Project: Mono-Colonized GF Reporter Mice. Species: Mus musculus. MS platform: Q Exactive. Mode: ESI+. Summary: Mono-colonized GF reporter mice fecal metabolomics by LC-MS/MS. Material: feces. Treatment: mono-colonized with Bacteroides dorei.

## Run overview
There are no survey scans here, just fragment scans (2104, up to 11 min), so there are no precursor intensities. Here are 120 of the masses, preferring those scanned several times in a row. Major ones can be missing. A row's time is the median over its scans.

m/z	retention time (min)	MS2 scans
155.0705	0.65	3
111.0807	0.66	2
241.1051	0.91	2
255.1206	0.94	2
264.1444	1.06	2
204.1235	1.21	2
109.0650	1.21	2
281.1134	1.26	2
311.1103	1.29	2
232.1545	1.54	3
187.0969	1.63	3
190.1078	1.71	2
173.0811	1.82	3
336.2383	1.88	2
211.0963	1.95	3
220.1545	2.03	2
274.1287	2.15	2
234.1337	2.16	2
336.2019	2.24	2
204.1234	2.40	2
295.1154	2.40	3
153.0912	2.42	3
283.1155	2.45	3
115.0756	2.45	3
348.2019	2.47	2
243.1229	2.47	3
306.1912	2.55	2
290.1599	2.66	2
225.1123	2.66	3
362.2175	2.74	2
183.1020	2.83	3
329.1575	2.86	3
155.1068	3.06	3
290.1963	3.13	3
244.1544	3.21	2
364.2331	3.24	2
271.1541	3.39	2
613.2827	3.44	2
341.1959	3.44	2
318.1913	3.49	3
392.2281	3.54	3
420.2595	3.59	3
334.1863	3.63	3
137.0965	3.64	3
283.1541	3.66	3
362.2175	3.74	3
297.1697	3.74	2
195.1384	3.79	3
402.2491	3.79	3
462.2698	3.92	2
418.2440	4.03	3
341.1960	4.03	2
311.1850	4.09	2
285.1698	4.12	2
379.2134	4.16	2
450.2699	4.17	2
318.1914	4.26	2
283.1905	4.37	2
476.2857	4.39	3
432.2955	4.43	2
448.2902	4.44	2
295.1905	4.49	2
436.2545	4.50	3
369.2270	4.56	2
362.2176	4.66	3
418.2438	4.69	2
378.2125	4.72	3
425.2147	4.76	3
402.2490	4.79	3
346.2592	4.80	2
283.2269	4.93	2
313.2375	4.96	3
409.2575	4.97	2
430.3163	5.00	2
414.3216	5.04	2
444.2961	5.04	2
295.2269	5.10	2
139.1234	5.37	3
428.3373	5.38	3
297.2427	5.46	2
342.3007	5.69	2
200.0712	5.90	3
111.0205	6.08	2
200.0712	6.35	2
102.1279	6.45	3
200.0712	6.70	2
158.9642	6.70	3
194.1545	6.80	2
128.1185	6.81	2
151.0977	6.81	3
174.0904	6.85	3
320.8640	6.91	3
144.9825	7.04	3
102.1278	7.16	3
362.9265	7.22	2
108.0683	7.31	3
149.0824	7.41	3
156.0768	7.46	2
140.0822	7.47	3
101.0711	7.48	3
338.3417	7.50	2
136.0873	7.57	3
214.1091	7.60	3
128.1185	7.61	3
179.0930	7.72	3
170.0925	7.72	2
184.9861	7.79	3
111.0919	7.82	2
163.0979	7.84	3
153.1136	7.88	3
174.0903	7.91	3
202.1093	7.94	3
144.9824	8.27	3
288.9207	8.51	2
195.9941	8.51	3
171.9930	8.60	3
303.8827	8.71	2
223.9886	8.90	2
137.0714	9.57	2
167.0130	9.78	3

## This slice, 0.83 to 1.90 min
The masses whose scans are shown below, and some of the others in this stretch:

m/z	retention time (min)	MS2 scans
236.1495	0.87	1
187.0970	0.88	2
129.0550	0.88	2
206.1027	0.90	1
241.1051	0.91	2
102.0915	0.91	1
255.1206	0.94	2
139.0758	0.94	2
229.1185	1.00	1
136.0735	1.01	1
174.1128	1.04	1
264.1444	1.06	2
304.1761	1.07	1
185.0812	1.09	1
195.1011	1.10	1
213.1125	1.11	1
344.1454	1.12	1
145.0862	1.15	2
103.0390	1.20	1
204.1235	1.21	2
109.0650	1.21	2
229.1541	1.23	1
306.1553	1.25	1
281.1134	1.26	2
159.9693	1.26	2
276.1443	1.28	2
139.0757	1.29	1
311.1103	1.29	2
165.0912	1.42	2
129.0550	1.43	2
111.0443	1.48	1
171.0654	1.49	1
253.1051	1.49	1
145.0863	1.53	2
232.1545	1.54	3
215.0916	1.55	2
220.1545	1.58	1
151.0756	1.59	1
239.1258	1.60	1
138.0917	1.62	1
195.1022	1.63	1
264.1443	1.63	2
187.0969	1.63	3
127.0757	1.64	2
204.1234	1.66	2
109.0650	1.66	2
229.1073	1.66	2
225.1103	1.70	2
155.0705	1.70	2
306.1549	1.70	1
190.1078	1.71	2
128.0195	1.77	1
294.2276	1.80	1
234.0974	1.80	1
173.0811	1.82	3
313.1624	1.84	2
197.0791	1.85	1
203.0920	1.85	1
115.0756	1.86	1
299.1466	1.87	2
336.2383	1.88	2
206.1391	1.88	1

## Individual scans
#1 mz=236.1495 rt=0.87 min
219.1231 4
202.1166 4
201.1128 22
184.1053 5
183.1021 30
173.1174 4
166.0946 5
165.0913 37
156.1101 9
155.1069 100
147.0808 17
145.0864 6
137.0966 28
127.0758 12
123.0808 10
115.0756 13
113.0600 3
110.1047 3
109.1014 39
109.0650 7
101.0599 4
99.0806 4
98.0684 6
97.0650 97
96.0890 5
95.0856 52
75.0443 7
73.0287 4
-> Ion C10H22NO5+, likely [M+NH4]+ of C10H18O5; structure open. (p = 0.99).
Peaks:
- m/z 75.0443 C3H7O2+ (loss of C7H15NO3)
- m/z 95.0856 C7H11+
- m/z 97.0650 C6H9O+
- m/z 109.0650 C7H9O+
- m/z 109.1014 C8H13+
- m/z 115.0756 C6H11O2+ (loss of C4H11NO3)
- m/z 127.0758 C7H11O2+
- m/z 145.0864 C7H13O3+ (loss of C3H9NO2)
- m/z 147.0808 C10H11O+
- m/z 155.1069 C9H15O2+
- m/z 165.0913 C10H13O2+
- m/z 183.1021 C10H15O3+ (loss of 2 H2O + NH3)
- m/z 201.1128 C10H17O4+ (loss of H2O + NH3)
- m/z 219.1231 C10H19O5+ (loss of NH3)

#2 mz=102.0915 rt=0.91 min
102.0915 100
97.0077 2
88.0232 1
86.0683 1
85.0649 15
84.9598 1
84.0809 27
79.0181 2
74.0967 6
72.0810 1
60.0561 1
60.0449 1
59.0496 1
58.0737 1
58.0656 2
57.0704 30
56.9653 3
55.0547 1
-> Ion formula C5H12NO+; adduct and structure open. (p = 1.00).
Peaks:
- m/z 57.0704 C4H9+ (loss of CH3NO)
- m/z 58.0656 C3H8N+ (loss of C2H4O)
- m/z 60.0449 C2H6NO+ (loss of C3H6)
- m/z 74.0967 C4H12N+ (loss of CO)
- m/z 84.0809 C5H10N+ (loss of H2O)
- m/z 85.0649 C5H9O+ (loss of NH3)
- m/z 102.0915 C5H12NO+ (precursor)

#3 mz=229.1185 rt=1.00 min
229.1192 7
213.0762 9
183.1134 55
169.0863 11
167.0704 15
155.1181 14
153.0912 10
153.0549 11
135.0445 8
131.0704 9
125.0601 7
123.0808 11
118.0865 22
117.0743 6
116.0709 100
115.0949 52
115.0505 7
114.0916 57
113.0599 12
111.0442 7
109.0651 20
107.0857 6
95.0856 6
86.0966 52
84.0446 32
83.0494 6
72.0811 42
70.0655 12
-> Tentatively Pyroglutamylvaline, CC(C)C(NC(=O)C1CCC(=O)N1)C(=O)O or a related isomer (C10H16N2O4, [M+H]+). (p = 0.54). Likely class: Carboxylic acids and derivatives.
Peaks:
- m/z 70.0655 C4H8N+ (loss of C6H9NO4)
- m/z 72.0811 C4H10N+ (loss of C6H7NO4)
- m/z 83.0494 C5H7O+ (loss of C5H10N2O3)
- m/z 84.0446 C4H6NO+ (loss of C6H11NO3)
- m/z 86.0966 C5H12N+ (loss of C5H5NO4)
- m/z 95.0856 C7H11+ (loss of C3H6N2O4)
- m/z 107.0857 C8H11+ (loss of C2H6N2O4)
- m/z 109.0651 C7H9O+ (loss of C3H8N2O3)
- m/z 111.0442 C6H7O2+ (loss of C4H10N2O2)
- m/z 113.0599 C6H9O2+ (loss of C4H8N2O2)
- m/z 114.0916 C6H12NO+ (loss of C4H5NO3)
- m/z 115.0505 C4H7N2O2+ (loss of C6H10O2)
- m/z 116.0709 C5H10NO2+ (loss of C5H7NO2)
- m/z 118.0865 C5H12NO2+ (loss of C5H5NO2)
- m/z 125.0601 C7H9O2+ (loss of C3H8N2O2)
- m/z 131.0704 C6H11O3+ (loss of C4H6N2O)
- m/z 135.0445 C8H7O2+
- m/z 153.0549 C8H9O3+ (loss of C2H8N2O)
- m/z 153.0912 C9H13O2+ (loss of CH4N2O2)
- m/z 155.1181 C8H15N2O+ (loss of C2H2O3)
- m/z 167.0704 C9H11O3+ (loss of CH6N2O)
- m/z 169.0863 C9H13O3+ (loss of CH4N2O)
- m/z 183.1134 C9H15N2O2+ (loss of CH2O2)
- m/z 229.1192 C10H17N2O4+ (precursor)
Structure candidates for C10H16N2O4 [M+H]+, most likely first:
- Pyroglutamylvaline, CC(C)C(NC(=O)C1CCC(=O)N1)C(=O)O, p=8%
- 3-(3,6-dioxo-5-propan-2-ylpiperazin-2-yl)propanoic acid, CC(C)C1NC(=O)C(CCC(=O)O)NC1=O, p=5%
- something else, p=87%

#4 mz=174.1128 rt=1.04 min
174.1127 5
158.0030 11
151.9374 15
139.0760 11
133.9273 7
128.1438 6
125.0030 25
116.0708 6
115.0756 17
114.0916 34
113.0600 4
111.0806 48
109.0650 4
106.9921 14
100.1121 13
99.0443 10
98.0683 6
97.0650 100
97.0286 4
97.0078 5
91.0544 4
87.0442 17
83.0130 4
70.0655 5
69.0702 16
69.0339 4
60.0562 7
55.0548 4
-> Ion formula C8H16NO3+; adduct and structure open. (p = 0.99).
Peaks:
- m/z 55.0548 C4H7+ (loss of C4H9NO3)
- m/z 69.0702 C5H9+ (loss of C3H7NO3)
- m/z 70.0655 C4H8N+ (loss of C4H8O3)
- m/z 87.0442 C4H7O2+ (loss of C4H9NO)
- m/z 97.0286 C5H5O2+
- m/z 97.0650 C6H9O+ (loss of C2H7NO2)
- m/z 99.0443 C5H7O2+ (loss of C3H9NO)
- m/z 100.1121 C6H14N+ (loss of C2H2O3)
- m/z 111.0806 C7H11O+ (loss of CH5NO2)
- m/z 113.0600 C6H9O2+ (loss of C2H7NO)
- m/z 114.0916 C6H12NO+ (loss of C2H4O2)
- m/z 115.0756 C6H11O2+ (loss of C2H5NO)
- m/z 116.0708 C5H10NO2+ (loss of C3H6O)
- m/z 139.0760 C8H11O2+ (loss of H2O + NH3)
- m/z 174.1127 C8H16NO3+ (precursor)

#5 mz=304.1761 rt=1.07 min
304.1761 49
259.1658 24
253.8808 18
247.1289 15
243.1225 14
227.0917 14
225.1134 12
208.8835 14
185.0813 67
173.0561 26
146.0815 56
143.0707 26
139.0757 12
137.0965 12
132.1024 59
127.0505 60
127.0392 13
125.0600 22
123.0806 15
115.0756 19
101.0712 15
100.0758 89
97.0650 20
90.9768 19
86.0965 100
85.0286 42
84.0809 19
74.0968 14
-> [M+H]+ of CAR 7:1;O2, C14H25NO6 (rule-based lipid annotation).
Peaks:
- m/z 74.0968 C4H12N+
- m/z 84.0809 C5H10N+
- m/z 85.0286 C4H5O2+
- m/z 86.0965 C5H12N+
- m/z 97.0650 C6H9O+
- m/z 100.0758 C5H10NO+
- m/z 115.0756 C6H11O2+ (loss of C8H15NO4)
- m/z 125.0600 C7H9O2+ (loss of C7H17NO4)
- m/z 127.0392 C6H7O3+ (loss of C8H19NO3)
- m/z 132.1024 C6H14NO2+ (loss of C8H12O4)
- m/z 139.0757 C8H11O2+ (loss of C6H15NO4)
- m/z 143.0707 C7H11O3+ (loss of C7H15NO3)
- m/z 146.0815 C6H12NO3+ (loss of C8H14O3)
- m/z 185.0813 C9H13O4+ (loss of C5H13NO2)
- m/z 225.1134 C12H17O4+
- m/z 227.0917 C11H15O5+
- m/z 243.1225 C12H19O5+ (loss of C2H7NO)
- m/z 304.1761 C14H26NO6+ (precursor)

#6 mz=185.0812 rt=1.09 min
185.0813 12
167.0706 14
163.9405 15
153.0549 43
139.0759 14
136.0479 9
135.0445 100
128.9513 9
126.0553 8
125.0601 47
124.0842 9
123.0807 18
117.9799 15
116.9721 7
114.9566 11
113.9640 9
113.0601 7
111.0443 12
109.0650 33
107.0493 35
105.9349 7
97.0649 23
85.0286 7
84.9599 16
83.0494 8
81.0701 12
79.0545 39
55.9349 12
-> Ion formula C9H13O4+; adduct and structure open. (p = 0.99).
Peaks:
- m/z 79.0545 C6H7+ (loss of C3H6O4)
- m/z 81.0701 C6H9+ (loss of C3H4O4)
- m/z 83.0494 C5H7O+ (loss of C4H6O3)
- m/z 85.0286 C4H5O2+ (loss of C5H8O2)
- m/z 97.0649 C6H9O+ (loss of C3H4O3)
- m/z 107.0493 C7H7O+ (loss of C2H6O3)
- m/z 109.0650 C7H9O+ (loss of C2H4O3)
- m/z 111.0443 C6H7O2+ (loss of C3H6O2)
- m/z 113.0601 C6H9O2+ (loss of C3H4O2)
- m/z 125.0601 C7H9O2+ (loss of C2H4O2)
- m/z 135.0445 C8H7O2+
- m/z 139.0759 C8H11O2+ (loss of CH2O2)
- m/z 153.0549 C8H9O3+ (loss of CH4O)
- m/z 167.0706 C9H11O3+ (loss of H2O)
- m/z 185.0813 C9H13O4+ (precursor)

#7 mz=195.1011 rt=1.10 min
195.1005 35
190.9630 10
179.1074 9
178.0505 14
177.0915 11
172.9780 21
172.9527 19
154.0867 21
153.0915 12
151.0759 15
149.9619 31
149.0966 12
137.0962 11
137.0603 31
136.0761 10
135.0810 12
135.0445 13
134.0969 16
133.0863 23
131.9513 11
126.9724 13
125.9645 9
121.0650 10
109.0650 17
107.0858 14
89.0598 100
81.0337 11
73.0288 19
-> Ion formula probably C11H15O3+. The call may need more than this one scan. (p = 0.65).
Peaks:
- m/z 73.0288 C3H5O2+ (loss of C8H10O)
- m/z 81.0337 C5H5O+ (loss of C6H10O2)
- m/z 107.0858 C8H11+ (loss of C3H4O3)
- m/z 109.0650 C7H9O+ (loss of C4H6O2)
- m/z 121.0650 C8H9O+ (loss of C3H6O2)
- m/z 135.0445 C8H7O2+ (loss of C3H8O)
- m/z 135.0810 C9H11O+ (loss of C2H4O2)
- m/z 137.0603 C8H9O2+ (loss of C3H6O)
- m/z 149.0966 C10H13O+ (loss of CH2O2)
- m/z 151.0759 C9H11O2+ (loss of C2H4O)
- m/z 153.0915 C9H13O2+ (loss of C2H2O)
- m/z 177.0915 C11H13O2+ (loss of H2O)
- m/z 195.1005 C11H15O3+ (precursor)

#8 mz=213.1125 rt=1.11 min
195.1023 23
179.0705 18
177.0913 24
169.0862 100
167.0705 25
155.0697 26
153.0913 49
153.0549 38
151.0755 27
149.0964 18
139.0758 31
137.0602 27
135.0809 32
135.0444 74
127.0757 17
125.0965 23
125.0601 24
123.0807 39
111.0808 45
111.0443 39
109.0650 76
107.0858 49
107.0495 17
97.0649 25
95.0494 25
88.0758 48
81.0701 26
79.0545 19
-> Ion formula probably C11H17O4+. The call may need more than this one scan. (p = 0.76).
Peaks:
- m/z 79.0545 C6H7+ (loss of C5H10O4)
- m/z 81.0701 C6H9+ (loss of C5H8O4)
- m/z 95.0494 C6H7O+ (loss of C5H10O3)
- m/z 97.0649 C6H9O+ (loss of C5H8O3)
- m/z 107.0495 C7H7O+ (loss of C4H10O3)
- m/z 107.0858 C8H11+ (loss of C3H6O4)
- m/z 109.0650 C7H9O+ (loss of C4H8O3)
- m/z 111.0443 C6H7O2+ (loss of C5H10O2)
- m/z 111.0808 C7H11O+ (loss of C4H6O3)
- m/z 125.0601 C7H9O2+ (loss of C4H8O2)
- m/z 125.0965 C8H13O+ (loss of C3H4O3)
- m/z 127.0757 C7H11O2+ (loss of C4H6O2)
- m/z 135.0444 C8H7O2+
- m/z 135.0809 C9H11O+ (loss of C2H6O3)
- m/z 137.0602 C8H9O2+ (loss of C3H8O2)
- m/z 139.0758 C8H11O2+ (loss of C3H6O2)
- m/z 149.0964 C10H13O+ (loss of CH2O2 + H2O)
- m/z 151.0755 C9H11O2+ (loss of C2H6O2)
- m/z 153.0549 C8H9O3+ (loss of C3H8O)
- m/z 153.0913 C9H13O2+ (loss of C2H4O2)
- m/z 155.0697 C8H11O3+ (loss of C3H6O)
- m/z 167.0705 C9H11O3+ (loss of C2H6O)
- m/z 169.0862 C9H13O3+ (loss of C2H4O)
- m/z 177.0913 C11H13O2+ (loss of 2 H2O)
- m/z 179.0705 C10H11O3+
- m/z 195.1023 C11H15O3+ (loss of H2O)

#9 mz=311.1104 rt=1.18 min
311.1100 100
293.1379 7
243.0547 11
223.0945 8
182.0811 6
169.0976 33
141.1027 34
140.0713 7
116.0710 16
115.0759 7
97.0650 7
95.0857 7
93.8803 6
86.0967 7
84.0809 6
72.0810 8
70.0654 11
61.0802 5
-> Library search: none. Tentative formulas, best first: C11H15N6O5+ 0.54. Top candidate: [M+H]+ of C11H14N6O5. If C11H15N6O5+: assigned product ions: 223.0945 C8H11N6O2+, 169.0976 C8H13N2O2+, 141.1027 C7H13N2O+, 140.0713 C7H10NO2+, 116.0710 C5H10NO2+, 115.0759 C6H11O2+, 97.0650 C6H9O+, 95.0857 C7H11+, 86.0967 C5H12N+, 84.0809 C5H10N+, 72.0810 C4H10N+, 70.0654 C4H8N+.

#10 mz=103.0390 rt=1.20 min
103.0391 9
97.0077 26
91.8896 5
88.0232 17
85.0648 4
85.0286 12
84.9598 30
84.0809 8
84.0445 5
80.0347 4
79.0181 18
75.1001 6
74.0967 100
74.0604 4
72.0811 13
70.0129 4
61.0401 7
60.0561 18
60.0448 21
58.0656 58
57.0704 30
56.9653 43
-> Ion formula probably C4H7O3+. May be an in-source fragment.

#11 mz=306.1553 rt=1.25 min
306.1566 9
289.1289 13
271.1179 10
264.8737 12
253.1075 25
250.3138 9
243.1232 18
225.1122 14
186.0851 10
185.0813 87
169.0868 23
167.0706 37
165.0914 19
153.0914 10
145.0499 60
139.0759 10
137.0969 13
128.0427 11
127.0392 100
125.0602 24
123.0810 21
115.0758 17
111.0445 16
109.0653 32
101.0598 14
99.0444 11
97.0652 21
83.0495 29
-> Ion C13H24NO7+, likely [M+NH4]+ of C13H20O7; structure open. (p = 0.92).
Peaks:
- m/z 83.0495 C5H7O+
- m/z 97.0652 C6H9O+
- m/z 99.0444 C5H7O2+
- m/z 101.0598 C5H9O2+
- m/z 109.0653 C7H9O+ (loss of C6H15NO6)
- m/z 111.0445 C6H7O2+ (loss of C7H17NO5)
- m/z 115.0758 C6H11O2+ (loss of C7H13NO5)
- m/z 125.0602 C7H9O2+ (loss of C6H15NO5)
- m/z 127.0392 C6H7O3+ (loss of C7H17NO4)
- m/z 139.0759 C8H11O2+ (loss of C5H13NO5)
- m/z 145.0499 C6H9O4+ (loss of C7H15NO3)
- m/z 153.0914 C9H13O2+ (loss of C4H11NO5)
- m/z 165.0914 C10H13O2+
- m/z 167.0706 C9H11O3+
- m/z 169.0868 C9H13O3+ (loss of C4H11NO4)
- m/z 185.0813 C9H13O4+ (loss of C4H11NO3)
- m/z 225.1122 C12H17O4+
- m/z 243.1232 C12H19O5+ (loss of CH5NO2)
- m/z 253.1075 C13H17O5+ (loss of 2 H2O + NH3)
- m/z 271.1179 C13H19O6+ (loss of H2O + NH3)
- m/z 289.1289 C13H21O7+ (loss of NH3)
- m/z 306.1566 C13H24NO7+ (precursor)

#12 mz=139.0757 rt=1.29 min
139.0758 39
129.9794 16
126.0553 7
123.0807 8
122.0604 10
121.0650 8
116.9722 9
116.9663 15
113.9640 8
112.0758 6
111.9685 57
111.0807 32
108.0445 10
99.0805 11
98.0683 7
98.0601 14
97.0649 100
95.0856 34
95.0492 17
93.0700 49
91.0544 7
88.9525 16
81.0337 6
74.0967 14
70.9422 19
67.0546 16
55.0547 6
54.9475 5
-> Ion formula C8H11O2+; adduct and structure open. (p = 0.93).
Peaks:
- m/z 55.0547 C4H7+ (loss of C4H4O2)
- m/z 67.0546 C5H7+ (loss of C3H4O2)
- m/z 81.0337 C5H5O+ (loss of C3H6O)
- m/z 91.0544 C7H7+ (loss of CH4O2)
- m/z 93.0700 C7H9+ (loss of CH2O2)
- m/z 95.0492 C6H7O+ (loss of C2H4O)
- m/z 95.0856 C7H11+ (loss of CO2)
- m/z 97.0649 C6H9O+ (loss of C2H2O)
- m/z 111.0807 C7H11O+ (loss of CO)
- m/z 121.0650 C8H9O+ (loss of H2O)
- m/z 139.0758 C8H11O2+ (precursor)

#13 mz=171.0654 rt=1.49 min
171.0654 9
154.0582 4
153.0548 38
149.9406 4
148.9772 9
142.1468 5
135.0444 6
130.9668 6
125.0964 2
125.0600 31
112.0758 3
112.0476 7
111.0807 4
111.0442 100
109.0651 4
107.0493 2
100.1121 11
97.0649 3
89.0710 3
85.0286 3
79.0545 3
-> Ion C8H11O4+, likely [M+H]+ of C8H10O4; structure open. (p = 0.98).
Peaks:
- m/z 111.0442 C6H7O2+ (loss of C2H4O2)
- m/z 125.0600 C7H9O2+ (loss of CH2O2)
- m/z 135.0444 C8H7O2+ (loss of 2 H2O)
- m/z 153.0548 C8H9O3+ (loss of H2O)
- m/z 171.0654 C8H11O4+ (precursor)

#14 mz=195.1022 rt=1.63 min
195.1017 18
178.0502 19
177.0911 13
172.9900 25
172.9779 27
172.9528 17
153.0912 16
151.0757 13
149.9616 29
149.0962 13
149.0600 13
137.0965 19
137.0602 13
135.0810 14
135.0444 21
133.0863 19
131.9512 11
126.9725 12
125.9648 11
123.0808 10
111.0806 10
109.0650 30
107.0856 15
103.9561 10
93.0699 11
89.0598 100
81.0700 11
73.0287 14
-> Ion C11H15O3+, likely [M+H]+ of C11H14O3; structure open. This scan alone may not settle the call. (p = 0.86).
Peaks:
- m/z 73.0287 C3H5O2+ (loss of C8H10O)
- m/z 81.0700 C6H9+ (loss of C5H6O3)
- m/z 93.0699 C7H9+ (loss of C4H6O3)
- m/z 107.0856 C8H11+ (loss of C3H4O3)
- m/z 109.0650 C7H9O+ (loss of C4H6O2)
- m/z 111.0806 C7H11O+ (loss of C4H4O2)
- m/z 135.0444 C8H7O2+ (loss of C3H8O)
- m/z 135.0810 C9H11O+ (loss of C2H4O2)
- m/z 137.0602 C8H9O2+ (loss of C3H6O)
- m/z 149.0600 C9H9O2+ (loss of C2H6O)
- m/z 149.0962 C10H13O+ (loss of CH2O2)
- m/z 151.0757 C9H11O2+ (loss of C2H4O)
- m/z 153.0912 C9H13O2+ (loss of C2H2O)
- m/z 177.0911 C11H13O2+ (loss of H2O)
- m/z 195.1017 C11H15O3+ (precursor)

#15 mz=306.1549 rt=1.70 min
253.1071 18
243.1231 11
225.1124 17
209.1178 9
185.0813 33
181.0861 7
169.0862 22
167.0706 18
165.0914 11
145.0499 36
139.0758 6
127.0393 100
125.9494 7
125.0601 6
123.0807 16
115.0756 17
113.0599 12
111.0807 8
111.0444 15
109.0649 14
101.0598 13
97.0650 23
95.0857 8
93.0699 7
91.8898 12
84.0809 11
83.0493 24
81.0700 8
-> Ion C13H24NO7+, likely [M+NH4]+ of C13H20O7; structure open. (p = 0.89).
Peaks:
- m/z 81.0700 C6H9+
- m/z 83.0493 C5H7O+
- m/z 93.0699 C7H9+
- m/z 95.0857 C7H11+
- m/z 97.0650 C6H9O+
- m/z 101.0598 C5H9O2+
- m/z 109.0649 C7H9O+ (loss of C6H15NO6)
- m/z 111.0444 C6H7O2+ (loss of C7H17NO5)
- m/z 111.0807 C7H11O+ (loss of C6H13NO6)
- m/z 113.0599 C6H9O2+ (loss of C7H15NO5)
- m/z 115.0756 C6H11O2+ (loss of C7H13NO5)
- m/z 125.0601 C7H9O2+ (loss of C6H15NO5)
- m/z 127.0393 C6H7O3+ (loss of C7H17NO4)
- m/z 139.0758 C8H11O2+ (loss of C5H13NO5)
- m/z 145.0499 C6H9O4+ (loss of C7H15NO3)
- m/z 165.0914 C10H13O2+
- m/z 167.0706 C9H11O3+
- m/z 169.0862 C9H13O3+ (loss of C4H11NO4)
- m/z 181.0861 C10H13O3+
- m/z 185.0813 C9H13O4+ (loss of C4H11NO3)
- m/z 209.1178 C12H17O3+
- m/z 225.1124 C12H17O4+
- m/z 243.1231 C12H19O5+ (loss of CH5NO2)
- m/z 253.1071 C13H17O5+ (loss of 2 H2O + NH3)

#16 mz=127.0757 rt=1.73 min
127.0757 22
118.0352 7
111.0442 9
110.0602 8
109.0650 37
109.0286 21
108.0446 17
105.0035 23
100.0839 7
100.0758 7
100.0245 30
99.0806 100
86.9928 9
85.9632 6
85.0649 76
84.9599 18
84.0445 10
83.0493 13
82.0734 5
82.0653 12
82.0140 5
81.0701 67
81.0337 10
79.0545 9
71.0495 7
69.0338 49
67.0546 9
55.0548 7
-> Ion formula C7H11O2+; adduct and structure open. (p = 1.00).
Peaks:
- m/z 55.0548 C4H7+ (loss of C3H4O2)
- m/z 67.0546 C5H7+ (loss of C2H4O2)
- m/z 69.0338 C4H5O+ (loss of C3H6O)
- m/z 71.0495 C4H7O+ (loss of C3H4O)
- m/z 79.0545 C6H7+ (loss of CH4O2)
- m/z 81.0337 C5H5O+ (loss of C2H6O)
- m/z 81.0701 C6H9+ (loss of CH2O2)
- m/z 83.0493 C5H7O+ (loss of C2H4O)
- m/z 85.0649 C5H9O+ (loss of C2H2O)
- m/z 99.0806 C6H11O+ (loss of CO)
- m/z 109.0650 C7H9O+ (loss of H2O)
- m/z 111.0442 C6H7O2+ (loss of CH4)
- m/z 127.0757 C7H11O2+ (precursor)

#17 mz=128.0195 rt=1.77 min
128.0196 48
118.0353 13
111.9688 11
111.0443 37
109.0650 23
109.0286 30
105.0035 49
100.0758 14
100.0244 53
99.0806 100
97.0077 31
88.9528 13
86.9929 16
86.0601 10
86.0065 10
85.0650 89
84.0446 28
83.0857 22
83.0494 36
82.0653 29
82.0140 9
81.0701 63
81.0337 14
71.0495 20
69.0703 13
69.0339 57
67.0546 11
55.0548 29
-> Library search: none. No formula scored well. Precursor loses CO to 100.0244.

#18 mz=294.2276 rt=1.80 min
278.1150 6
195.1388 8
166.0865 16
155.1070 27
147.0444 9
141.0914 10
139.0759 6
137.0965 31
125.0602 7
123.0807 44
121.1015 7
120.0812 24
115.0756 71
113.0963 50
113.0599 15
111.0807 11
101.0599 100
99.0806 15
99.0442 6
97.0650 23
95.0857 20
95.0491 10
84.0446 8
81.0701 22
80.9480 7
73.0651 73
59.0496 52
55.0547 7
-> Ion formula C14H32NO5+; adduct and structure open. (p = 0.96).
Peaks:
- m/z 55.0547 C4H7+
- m/z 59.0496 C3H7O+
- m/z 73.0651 C4H9O+
- m/z 81.0701 C6H9+
- m/z 95.0491 C6H7O+
- m/z 95.0857 C7H11+
- m/z 97.0650 C6H9O+
- m/z 99.0442 C5H7O2+
- m/z 99.0806 C6H11O+
- m/z 101.0599 C5H9O2+
- m/z 111.0807 C7H11O+
- m/z 113.0599 C6H9O2+
- m/z 113.0963 C7H13O+
- m/z 115.0756 C6H11O2+
- m/z 125.0602 C7H9O2+
- m/z 139.0759 C8H11O2+
- m/z 141.0914 C8H13O2+
- m/z 155.1070 C9H15O2+
- m/z 195.1388 C12H19O2+

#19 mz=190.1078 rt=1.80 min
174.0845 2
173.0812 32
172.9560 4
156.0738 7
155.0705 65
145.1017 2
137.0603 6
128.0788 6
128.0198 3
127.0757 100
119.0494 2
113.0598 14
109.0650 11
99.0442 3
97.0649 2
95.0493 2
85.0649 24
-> Ion C8H16NO4+, likely [M+NH4]+ of C8H12O4; structure open. (p = 0.97).
Peaks:
- m/z 85.0649 C5H9O+ (loss of C3H7NO3)
- m/z 109.0650 C7H9O+
- m/z 113.0598 C6H9O2+ (loss of C2H7NO2)
- m/z 127.0757 C7H11O2+ (loss of CH5NO2)
- m/z 137.0603 C8H9O2+ (loss of 2 H2O + NH3)
- m/z 155.0705 C8H11O3+ (loss of H2O + NH3)
- m/z 173.0812 C8H13O4+ (loss of NH3)
Structure candidates for C8H12O4 [M+NH4]+, most likely first:
- CC1(CCC(=O)O)CCC(=O)O1 (in silico), p=11%
- 2-(7-oxooxepan-2-yl)acetic acid, O=C(O)CC1CCCCC(=O)O1, p=8%
- CC1(C)OC(=O)CC1CC(=O)O, p=4%
- 2-(3,3-dimethyl-5-oxooxolan-2-yl)acetic acid, CC1(C)CC(=O)OC1CC(=O)O, p=4%
- something else, p=73%

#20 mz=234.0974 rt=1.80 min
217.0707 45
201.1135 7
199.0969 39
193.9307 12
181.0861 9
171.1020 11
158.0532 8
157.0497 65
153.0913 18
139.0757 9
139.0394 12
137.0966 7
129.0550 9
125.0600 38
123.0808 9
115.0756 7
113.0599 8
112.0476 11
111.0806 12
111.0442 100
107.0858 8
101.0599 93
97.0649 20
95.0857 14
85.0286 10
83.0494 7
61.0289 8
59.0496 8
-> Ion C9H16NO6+, likely [M+NH4]+ of C9H12O6; structure open. (p = 0.98).
Peaks:
- m/z 59.0496 C3H7O+ (loss of C6H9NO5)
- m/z 61.0289 C2H5O2+ (loss of C7H11NO4)
- m/z 83.0494 C5H7O+ (loss of C4H9NO5)
- m/z 85.0286 C4H5O2+ (loss of C5H11NO4)
- m/z 95.0857 C7H11+ (loss of C2H5NO6)
- m/z 97.0649 C6H9O+ (loss of C3H7NO5)
- m/z 101.0599 C5H9O2+ (loss of C4H7NO4)
- m/z 107.0858 C8H11+ (loss of CH5NO6)
- m/z 111.0442 C6H7O2+ (loss of C3H9NO4)
- m/z 111.0806 C7H11O+ (loss of C2H5NO5)
- m/z 113.0599 C6H9O2+ (loss of C3H7NO4)
- m/z 115.0756 C6H11O2+ (loss of C3H5NO4)
- m/z 125.0600 C7H9O2+ (loss of C2H7NO4)
- m/z 129.0550 C6H9O3+ (loss of C3H7NO3)
- m/z 139.0394 C7H7O3+
- m/z 139.0757 C8H11O2+ (loss of CH5NO4)
- m/z 157.0497 C7H9O4+ (loss of C2H7NO2)
- m/z 217.0707 C9H13O6+ (loss of NH3)

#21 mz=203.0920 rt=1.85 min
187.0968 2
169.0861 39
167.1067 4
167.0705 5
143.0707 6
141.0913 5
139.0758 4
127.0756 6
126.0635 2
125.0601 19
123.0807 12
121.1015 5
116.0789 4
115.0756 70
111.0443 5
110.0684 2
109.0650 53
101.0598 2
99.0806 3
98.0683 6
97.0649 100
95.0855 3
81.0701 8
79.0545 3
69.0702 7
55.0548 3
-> Ion formula probably C9H15O5+. This ion alone may not settle the call. (p = 0.78).
Peaks:
- m/z 69.0702 C5H9+ (loss of C4H6O5)
- m/z 81.0701 C6H9+ (loss of C3H6O5)
- m/z 97.0649 C6H9O+ (loss of C3H6O4)
- m/z 109.0650 C7H9O+ (loss of C2H6O4)
- m/z 111.0443 C6H7O2+ (loss of C3H8O3)
- m/z 115.0756 C6H11O2+ (loss of C3H4O3)
- m/z 125.0601 C7H9O2+ (loss of C2H6O3)
- m/z 127.0756 C7H11O2+ (loss of C2H4O3)
- m/z 141.0913 C8H13O2+ (loss of CH2O3)
- m/z 143.0707 C7H11O3+ (loss of C2H4O2)
- m/z 167.0705 C9H11O3+ (loss of 2 H2O)

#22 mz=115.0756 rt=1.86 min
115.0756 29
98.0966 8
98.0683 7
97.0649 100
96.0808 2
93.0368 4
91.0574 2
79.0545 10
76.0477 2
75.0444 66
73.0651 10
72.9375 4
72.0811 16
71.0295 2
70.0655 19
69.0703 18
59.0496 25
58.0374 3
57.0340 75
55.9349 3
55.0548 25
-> Level 4: C6H11O2+.
Peaks:
- m/z 55.0548 C4H7+ (loss of C2H4O2)
- m/z 57.0340 C3H5O+ (loss of C3H6O)
- m/z 59.0496 C3H7O+ (loss of C3H4O)
- m/z 69.0703 C5H9+ (loss of CH2O2)
- m/z 73.0651 C4H9O+ (loss of C2H2O)
- m/z 75.0444 C3H7O2+ (loss of C3H4)
- m/z 79.0545 C6H7+ (loss of 2 H2O)
- m/z 97.0649 C6H9O+ (loss of H2O)
- m/z 115.0756 C6H11O2+ (precursor)

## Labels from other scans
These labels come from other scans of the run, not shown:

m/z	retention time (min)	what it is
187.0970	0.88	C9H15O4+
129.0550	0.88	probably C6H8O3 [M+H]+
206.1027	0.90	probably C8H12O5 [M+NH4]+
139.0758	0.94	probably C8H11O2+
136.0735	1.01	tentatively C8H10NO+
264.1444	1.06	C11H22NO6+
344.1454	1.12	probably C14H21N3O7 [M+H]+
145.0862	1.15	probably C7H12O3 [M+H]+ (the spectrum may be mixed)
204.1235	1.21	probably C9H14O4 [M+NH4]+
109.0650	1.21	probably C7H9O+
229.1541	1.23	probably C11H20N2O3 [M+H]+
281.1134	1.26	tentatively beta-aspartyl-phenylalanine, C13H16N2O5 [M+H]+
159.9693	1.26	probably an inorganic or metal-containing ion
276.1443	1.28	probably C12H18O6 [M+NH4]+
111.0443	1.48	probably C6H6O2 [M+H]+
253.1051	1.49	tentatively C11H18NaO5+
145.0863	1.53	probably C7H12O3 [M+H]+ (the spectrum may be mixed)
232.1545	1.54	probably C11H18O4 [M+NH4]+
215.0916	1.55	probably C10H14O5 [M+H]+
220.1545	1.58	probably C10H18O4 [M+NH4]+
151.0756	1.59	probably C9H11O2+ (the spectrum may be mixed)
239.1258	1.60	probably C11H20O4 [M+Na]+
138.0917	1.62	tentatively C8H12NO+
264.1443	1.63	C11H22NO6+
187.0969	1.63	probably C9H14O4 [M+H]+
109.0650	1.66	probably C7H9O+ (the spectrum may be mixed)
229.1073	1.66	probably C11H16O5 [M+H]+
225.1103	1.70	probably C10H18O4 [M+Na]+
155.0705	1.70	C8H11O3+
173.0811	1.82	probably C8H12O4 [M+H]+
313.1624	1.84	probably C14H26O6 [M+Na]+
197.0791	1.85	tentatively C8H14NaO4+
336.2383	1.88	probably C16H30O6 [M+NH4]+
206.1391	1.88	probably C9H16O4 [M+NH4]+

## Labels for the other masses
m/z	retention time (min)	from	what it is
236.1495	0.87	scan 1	probably C10H18O5 [M+NH4]+
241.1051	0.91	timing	probably [M+Na]+ of the molecule that gives 236.1495 (C10H18O5)
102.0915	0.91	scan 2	C5H12NO+
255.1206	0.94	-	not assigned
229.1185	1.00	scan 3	tentatively Pyroglutamylvaline or an isomer, C10H16N2O4 [M+H]+
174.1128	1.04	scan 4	C8H16NO3+
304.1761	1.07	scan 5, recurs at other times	CAR 7:1;O2, C14H25NO6 [M+H]+ (perhaps background, or a peak's tail)
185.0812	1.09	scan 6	C9H13O4+
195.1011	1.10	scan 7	tentatively C11H15O3+
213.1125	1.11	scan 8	tentatively C11H17O4+
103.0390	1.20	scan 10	tentatively C4H7O3+
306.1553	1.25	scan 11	probably C13H20O7 [M+NH4]+
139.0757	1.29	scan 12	C8H11O2+
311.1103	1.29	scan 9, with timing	probably [M+Na]+ of the molecule that gives 306.1553 (C13H20O7)
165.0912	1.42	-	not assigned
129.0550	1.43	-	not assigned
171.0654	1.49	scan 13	probably C8H10O4 [M+H]+
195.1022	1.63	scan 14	probably C11H14O3 [M+H]+
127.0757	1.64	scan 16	C7H11O2+
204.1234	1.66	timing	probably [M+NH4]+ of the molecule that gives 187.0969 (C9H14O4)
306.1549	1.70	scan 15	probably C13H20O7 [M+NH4]+
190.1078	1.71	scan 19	probably C8H12O4 [M+NH4]+
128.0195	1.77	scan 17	not assigned
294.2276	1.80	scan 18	C14H32NO5+
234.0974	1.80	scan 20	probably C9H12O6 [M+NH4]+
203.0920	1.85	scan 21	tentatively C9H15O5+
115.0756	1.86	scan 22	C6H11O2+
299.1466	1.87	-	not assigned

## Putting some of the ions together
- At 0.87 min, 2 masses probably come from one molecule, C10H18O5: 236.1495 [M+NH4]+ and 241.1051 [M+Na]+.
- At 1.25 min, 2 masses probably come from one molecule, C13H20O7: 306.1553 [M+NH4]+ and 311.1103 [M+Na]+.
- At 1.63 min, 2 masses probably come from one molecule, C9H14O4: 187.0969 [M+H]+ and 204.1234 [M+NH4]+.